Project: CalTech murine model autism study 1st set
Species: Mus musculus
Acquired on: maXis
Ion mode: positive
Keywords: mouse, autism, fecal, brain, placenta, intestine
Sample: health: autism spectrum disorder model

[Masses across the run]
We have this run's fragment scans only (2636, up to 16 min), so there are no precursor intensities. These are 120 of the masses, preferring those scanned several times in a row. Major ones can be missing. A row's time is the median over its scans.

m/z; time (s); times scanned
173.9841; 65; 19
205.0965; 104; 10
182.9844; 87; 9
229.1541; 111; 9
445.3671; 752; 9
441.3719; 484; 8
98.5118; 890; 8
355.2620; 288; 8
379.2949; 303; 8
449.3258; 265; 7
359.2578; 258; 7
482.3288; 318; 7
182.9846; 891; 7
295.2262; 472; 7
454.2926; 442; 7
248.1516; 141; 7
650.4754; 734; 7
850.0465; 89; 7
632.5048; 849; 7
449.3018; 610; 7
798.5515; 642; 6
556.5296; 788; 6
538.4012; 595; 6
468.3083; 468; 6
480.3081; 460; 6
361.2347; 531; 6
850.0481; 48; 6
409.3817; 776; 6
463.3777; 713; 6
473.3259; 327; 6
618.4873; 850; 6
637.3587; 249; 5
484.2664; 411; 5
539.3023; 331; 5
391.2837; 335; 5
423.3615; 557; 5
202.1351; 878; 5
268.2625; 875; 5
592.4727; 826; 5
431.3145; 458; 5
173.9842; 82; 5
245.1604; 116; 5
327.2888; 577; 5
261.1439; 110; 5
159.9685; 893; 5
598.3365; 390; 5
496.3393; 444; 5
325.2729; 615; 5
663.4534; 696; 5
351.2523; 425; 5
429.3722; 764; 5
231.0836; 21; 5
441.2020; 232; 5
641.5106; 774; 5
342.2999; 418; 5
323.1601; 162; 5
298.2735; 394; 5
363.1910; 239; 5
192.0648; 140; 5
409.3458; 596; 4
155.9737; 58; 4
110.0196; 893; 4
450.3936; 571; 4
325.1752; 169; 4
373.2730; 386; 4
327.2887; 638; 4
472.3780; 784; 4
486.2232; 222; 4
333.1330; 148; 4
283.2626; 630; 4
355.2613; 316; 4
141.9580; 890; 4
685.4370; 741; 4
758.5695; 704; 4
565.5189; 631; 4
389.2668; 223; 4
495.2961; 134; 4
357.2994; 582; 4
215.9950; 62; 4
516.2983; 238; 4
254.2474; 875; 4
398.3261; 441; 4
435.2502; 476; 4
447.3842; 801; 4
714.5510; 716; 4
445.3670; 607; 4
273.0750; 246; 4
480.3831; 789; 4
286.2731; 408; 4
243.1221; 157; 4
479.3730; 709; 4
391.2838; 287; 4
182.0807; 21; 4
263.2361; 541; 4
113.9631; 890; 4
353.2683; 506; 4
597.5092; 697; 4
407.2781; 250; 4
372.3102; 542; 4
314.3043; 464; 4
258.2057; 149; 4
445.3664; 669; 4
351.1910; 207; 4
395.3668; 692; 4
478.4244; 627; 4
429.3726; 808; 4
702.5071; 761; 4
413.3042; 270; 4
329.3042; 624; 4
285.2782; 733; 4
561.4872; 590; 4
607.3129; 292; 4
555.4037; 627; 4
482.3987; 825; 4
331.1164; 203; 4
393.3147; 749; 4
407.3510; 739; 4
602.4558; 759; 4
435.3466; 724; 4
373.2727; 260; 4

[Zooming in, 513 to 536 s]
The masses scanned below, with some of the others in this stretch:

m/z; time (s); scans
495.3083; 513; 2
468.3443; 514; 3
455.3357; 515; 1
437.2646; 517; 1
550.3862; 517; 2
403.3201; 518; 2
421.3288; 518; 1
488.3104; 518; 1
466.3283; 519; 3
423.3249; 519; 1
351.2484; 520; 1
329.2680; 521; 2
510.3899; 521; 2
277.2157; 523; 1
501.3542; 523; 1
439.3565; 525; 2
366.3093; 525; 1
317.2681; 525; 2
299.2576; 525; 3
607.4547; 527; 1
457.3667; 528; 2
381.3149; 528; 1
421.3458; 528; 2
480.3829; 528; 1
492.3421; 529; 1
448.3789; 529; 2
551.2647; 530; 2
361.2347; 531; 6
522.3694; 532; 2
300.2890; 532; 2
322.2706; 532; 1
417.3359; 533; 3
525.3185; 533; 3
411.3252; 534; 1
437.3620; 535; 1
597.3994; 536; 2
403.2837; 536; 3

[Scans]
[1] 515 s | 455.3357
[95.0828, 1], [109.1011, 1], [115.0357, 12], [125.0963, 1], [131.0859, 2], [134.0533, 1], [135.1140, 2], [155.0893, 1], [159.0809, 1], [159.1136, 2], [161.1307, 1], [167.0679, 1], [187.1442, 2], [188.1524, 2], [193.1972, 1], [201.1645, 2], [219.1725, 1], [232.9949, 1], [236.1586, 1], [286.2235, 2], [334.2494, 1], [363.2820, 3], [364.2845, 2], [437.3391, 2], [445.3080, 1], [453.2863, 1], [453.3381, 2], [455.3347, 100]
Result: By mass alone: 131.0859 C10H11+, 125.0963 C8H13O+, 109.1011 C8H13+.

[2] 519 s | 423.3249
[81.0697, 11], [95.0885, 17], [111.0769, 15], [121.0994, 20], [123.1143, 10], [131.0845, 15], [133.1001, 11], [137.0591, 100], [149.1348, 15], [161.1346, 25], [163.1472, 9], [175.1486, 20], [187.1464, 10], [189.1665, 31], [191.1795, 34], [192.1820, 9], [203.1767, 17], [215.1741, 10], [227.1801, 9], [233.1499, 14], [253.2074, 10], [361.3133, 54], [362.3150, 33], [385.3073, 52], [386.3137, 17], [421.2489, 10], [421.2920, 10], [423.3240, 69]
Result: The ion is C29H43O2+.

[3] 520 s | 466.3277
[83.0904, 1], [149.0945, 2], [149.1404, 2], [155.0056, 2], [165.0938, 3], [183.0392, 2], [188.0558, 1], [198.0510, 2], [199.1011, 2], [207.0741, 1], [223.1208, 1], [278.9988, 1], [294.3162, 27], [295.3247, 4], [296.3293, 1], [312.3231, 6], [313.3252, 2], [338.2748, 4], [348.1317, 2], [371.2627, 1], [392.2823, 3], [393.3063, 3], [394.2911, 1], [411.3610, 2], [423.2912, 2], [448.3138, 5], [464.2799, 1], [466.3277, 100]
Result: The ion is C23H49NO6P+.

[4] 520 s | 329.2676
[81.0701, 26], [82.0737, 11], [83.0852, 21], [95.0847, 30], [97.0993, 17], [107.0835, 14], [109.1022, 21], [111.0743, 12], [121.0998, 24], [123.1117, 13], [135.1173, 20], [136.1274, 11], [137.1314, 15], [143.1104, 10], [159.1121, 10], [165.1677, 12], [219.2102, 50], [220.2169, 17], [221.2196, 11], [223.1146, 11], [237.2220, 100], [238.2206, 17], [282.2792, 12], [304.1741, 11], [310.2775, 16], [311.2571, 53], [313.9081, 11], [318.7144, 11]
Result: The ion is C19H37O4+.

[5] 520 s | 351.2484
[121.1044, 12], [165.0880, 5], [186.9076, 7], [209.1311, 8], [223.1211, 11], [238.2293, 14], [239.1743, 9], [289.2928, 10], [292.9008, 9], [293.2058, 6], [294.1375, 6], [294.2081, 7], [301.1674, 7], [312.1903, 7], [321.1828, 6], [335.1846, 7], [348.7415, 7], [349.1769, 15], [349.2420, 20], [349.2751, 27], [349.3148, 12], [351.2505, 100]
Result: Tentative composition C19H36NaO4+. Another ion of the same compound would help confirm this.

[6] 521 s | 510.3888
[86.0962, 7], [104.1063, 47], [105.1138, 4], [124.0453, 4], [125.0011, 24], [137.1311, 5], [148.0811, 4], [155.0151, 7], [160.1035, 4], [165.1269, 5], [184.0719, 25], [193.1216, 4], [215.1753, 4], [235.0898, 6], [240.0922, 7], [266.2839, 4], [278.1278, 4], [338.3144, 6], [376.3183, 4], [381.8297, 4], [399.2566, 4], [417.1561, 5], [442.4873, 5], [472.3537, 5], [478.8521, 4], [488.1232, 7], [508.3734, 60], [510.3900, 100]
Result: Tentative composition C26H57NO6P+.

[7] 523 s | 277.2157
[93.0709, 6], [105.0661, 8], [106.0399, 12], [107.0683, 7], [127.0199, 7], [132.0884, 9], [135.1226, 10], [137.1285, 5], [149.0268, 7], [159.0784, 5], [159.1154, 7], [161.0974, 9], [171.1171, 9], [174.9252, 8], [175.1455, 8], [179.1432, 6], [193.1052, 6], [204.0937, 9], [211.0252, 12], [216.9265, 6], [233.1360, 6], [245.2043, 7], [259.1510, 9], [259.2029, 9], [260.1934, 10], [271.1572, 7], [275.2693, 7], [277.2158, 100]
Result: The ion is C18H29O2+. This scan alone may not settle the call.

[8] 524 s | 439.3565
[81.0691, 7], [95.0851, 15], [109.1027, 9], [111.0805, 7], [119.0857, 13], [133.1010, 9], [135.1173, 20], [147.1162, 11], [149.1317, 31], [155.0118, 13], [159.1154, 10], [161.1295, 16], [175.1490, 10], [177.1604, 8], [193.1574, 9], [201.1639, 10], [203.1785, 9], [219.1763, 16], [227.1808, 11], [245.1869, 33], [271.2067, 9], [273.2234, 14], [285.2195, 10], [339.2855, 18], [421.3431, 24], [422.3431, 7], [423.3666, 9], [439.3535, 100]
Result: The ion is C30H47O2+.
Peaks: 81.0691 C6H9+; 95.0851 C7H11+; 111.0805 C7H11O+; 119.0857 C9H11+; 133.1010 C10H13+; 135.1173 C10H15+; 147.1162 C11H15+; 149.1317 C11H17+; 159.1154 C12H15+; 193.1574 C13H21O+; 201.1639 C15H21+; 203.1785 C15H23+; 285.2195 C20H29O+; 421.3431 C30H45O+ (H2O lost); 439.3535 C30H47O2+ (precursor)

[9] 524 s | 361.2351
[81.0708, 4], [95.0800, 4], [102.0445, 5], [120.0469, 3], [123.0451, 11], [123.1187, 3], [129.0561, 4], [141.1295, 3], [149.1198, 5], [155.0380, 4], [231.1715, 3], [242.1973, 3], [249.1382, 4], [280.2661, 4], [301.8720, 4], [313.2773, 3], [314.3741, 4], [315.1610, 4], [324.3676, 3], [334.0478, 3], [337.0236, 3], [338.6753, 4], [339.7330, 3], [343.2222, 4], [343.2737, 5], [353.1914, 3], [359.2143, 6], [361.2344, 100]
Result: Tentative composition C22H33O4+. This scan alone may not settle the call.

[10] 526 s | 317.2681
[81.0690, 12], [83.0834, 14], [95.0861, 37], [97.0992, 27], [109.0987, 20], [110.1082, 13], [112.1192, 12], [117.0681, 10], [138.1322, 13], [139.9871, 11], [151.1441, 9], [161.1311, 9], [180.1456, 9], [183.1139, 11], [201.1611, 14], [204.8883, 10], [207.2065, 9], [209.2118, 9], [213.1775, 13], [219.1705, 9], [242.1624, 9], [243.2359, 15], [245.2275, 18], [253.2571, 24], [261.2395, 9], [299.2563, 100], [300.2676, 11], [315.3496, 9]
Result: Tentatively the lipid MG 15:0 (C18H36O4, [M+H]+).

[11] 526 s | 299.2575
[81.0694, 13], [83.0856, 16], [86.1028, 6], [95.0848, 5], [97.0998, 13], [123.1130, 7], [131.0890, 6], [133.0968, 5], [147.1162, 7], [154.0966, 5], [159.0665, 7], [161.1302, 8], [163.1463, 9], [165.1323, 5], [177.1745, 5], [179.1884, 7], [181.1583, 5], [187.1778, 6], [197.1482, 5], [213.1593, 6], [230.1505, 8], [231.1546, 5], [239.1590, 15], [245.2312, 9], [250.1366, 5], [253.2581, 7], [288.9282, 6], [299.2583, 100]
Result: The ion is C18H35O3+.

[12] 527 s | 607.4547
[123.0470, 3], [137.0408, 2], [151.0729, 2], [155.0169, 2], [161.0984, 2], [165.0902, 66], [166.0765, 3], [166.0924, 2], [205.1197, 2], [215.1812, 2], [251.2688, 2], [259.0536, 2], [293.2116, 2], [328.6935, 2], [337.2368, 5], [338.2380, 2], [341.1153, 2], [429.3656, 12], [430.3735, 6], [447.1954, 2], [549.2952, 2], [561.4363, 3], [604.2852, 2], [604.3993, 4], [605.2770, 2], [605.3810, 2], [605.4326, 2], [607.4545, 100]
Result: Tentative composition C36H63O7+.
Peaks: 165.0902 C10H13O2+; 337.2368 C20H33O4+; 607.4545 C36H63O7+ (precursor)

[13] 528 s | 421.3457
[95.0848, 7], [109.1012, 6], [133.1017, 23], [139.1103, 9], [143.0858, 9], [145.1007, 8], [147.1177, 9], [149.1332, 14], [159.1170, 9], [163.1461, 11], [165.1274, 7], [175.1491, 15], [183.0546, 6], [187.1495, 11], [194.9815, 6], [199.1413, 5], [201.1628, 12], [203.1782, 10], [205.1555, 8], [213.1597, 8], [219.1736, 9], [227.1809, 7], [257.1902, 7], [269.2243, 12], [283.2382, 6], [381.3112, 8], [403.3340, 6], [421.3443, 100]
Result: Tentative composition C30H45O+.

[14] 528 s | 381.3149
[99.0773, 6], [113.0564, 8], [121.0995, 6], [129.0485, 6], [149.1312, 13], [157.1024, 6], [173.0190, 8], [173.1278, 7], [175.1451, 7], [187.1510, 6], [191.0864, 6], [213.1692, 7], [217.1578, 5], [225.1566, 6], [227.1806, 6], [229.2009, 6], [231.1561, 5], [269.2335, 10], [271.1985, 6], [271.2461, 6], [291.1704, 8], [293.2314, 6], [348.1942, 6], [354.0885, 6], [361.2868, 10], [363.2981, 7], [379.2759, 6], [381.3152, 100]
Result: Tentative composition C27H41O+. This scan alone may not settle the call.

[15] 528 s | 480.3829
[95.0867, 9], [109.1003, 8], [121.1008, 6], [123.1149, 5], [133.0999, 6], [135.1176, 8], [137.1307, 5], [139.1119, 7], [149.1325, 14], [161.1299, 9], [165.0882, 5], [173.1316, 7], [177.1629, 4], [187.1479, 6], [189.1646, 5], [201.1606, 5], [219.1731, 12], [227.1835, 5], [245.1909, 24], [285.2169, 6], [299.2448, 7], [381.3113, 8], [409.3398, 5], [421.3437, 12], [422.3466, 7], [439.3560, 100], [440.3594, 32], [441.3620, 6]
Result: The ion is C32H50NO2+. Another ion of the same compound would help confirm this.
Peaks: 109.1003 C8H13+; 121.1008 C9H13+; 133.0999 C10H13+; 139.1119 C9H15O+; 149.1325 C11H17+; 173.1316 C13H17+; 177.1629 C13H21+; 187.1479 C14H19+; 219.1731 C15H23O+; 421.3437 C30H45O+ (C2H5NO lost); 439.3560 C30H47O2+ (C2H3N lost)

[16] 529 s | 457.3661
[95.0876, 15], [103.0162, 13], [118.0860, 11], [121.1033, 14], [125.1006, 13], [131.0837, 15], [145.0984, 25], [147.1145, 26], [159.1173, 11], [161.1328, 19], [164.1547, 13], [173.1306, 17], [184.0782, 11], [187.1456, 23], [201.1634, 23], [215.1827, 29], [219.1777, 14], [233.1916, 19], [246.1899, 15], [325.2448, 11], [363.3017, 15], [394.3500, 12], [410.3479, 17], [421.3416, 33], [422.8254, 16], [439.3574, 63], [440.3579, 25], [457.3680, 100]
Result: The ion is C30H49O3+. Some main peaks are unassigned, so the spectrum may be mixed.

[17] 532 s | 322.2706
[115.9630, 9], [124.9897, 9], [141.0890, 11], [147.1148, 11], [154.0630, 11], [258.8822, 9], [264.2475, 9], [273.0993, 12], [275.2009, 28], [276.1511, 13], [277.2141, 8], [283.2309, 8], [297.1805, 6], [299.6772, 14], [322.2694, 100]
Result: The ion is C18H37NNaO2+. Another ion of the same compound would help confirm this.

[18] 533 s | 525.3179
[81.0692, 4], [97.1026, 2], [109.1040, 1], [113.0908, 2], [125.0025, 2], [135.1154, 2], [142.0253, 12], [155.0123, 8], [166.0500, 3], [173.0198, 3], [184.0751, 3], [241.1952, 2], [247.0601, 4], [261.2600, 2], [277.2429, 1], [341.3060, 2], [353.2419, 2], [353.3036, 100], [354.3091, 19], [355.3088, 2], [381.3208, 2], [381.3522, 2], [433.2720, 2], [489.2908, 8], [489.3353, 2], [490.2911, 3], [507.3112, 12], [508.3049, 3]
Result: Tentative composition C25H50O9P+. This scan alone may not settle the call.
Peaks: 142.0253 C6H6O4+•; 353.3036 C22H41O3+

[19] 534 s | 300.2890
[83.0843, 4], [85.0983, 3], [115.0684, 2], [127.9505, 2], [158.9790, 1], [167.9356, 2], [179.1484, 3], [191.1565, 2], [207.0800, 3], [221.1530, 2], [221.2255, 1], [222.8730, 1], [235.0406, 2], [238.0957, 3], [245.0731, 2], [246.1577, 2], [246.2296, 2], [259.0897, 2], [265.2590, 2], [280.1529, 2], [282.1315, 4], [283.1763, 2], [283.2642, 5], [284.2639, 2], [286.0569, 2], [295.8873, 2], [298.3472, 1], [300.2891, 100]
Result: The ion is C18H38NO2+.

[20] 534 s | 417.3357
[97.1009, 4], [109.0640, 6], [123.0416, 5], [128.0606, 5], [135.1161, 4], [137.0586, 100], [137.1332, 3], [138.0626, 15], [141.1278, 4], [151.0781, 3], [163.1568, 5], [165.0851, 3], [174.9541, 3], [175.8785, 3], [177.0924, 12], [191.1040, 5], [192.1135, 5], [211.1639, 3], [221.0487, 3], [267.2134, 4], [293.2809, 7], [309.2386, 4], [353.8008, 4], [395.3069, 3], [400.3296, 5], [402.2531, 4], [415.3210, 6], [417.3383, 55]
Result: Tentative formulas, best first: C27H45O3+, score 0.56. Under C27H45O3+: assigned ions: 137.0586 C8H9O2+, 109.0640 C7H9O+, 97.1009 C7H13+.

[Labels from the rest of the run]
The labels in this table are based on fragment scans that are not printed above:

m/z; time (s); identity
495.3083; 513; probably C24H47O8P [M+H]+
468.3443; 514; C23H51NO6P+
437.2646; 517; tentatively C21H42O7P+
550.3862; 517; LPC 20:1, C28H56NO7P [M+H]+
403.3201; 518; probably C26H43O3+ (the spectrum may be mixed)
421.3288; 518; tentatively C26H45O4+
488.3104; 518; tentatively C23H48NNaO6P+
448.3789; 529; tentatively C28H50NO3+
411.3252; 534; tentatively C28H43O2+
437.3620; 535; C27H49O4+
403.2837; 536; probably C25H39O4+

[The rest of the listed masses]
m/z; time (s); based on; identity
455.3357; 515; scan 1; not assigned
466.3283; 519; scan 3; probably C23H49NO6P+
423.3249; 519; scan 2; probably C29H43O2+
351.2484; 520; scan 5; tentatively C19H36NaO4+
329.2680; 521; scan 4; probably C19H37O4+
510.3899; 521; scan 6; tentatively C26H57NO6P+
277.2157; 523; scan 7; probably C18H29O2+
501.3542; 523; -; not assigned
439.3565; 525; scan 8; C30H47O2+
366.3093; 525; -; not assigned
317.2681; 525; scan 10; tentatively MG 15:0, C18H36O4 [M+H]+
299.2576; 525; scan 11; probably C18H35O3+
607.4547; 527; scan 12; tentatively C36H63O7+
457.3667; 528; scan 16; probably C30H49O3+ (the spectrum may be mixed)
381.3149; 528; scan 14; tentatively C27H41O+
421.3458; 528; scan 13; tentatively C30H45O+
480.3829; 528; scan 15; probably C32H50NO2+
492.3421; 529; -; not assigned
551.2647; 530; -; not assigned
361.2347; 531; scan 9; tentatively C22H33O4+
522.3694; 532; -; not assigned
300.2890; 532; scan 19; probably C18H38NO2+
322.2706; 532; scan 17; probably C18H37NNaO2+
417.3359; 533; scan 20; not assigned
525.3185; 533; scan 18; tentatively C25H50O9P+
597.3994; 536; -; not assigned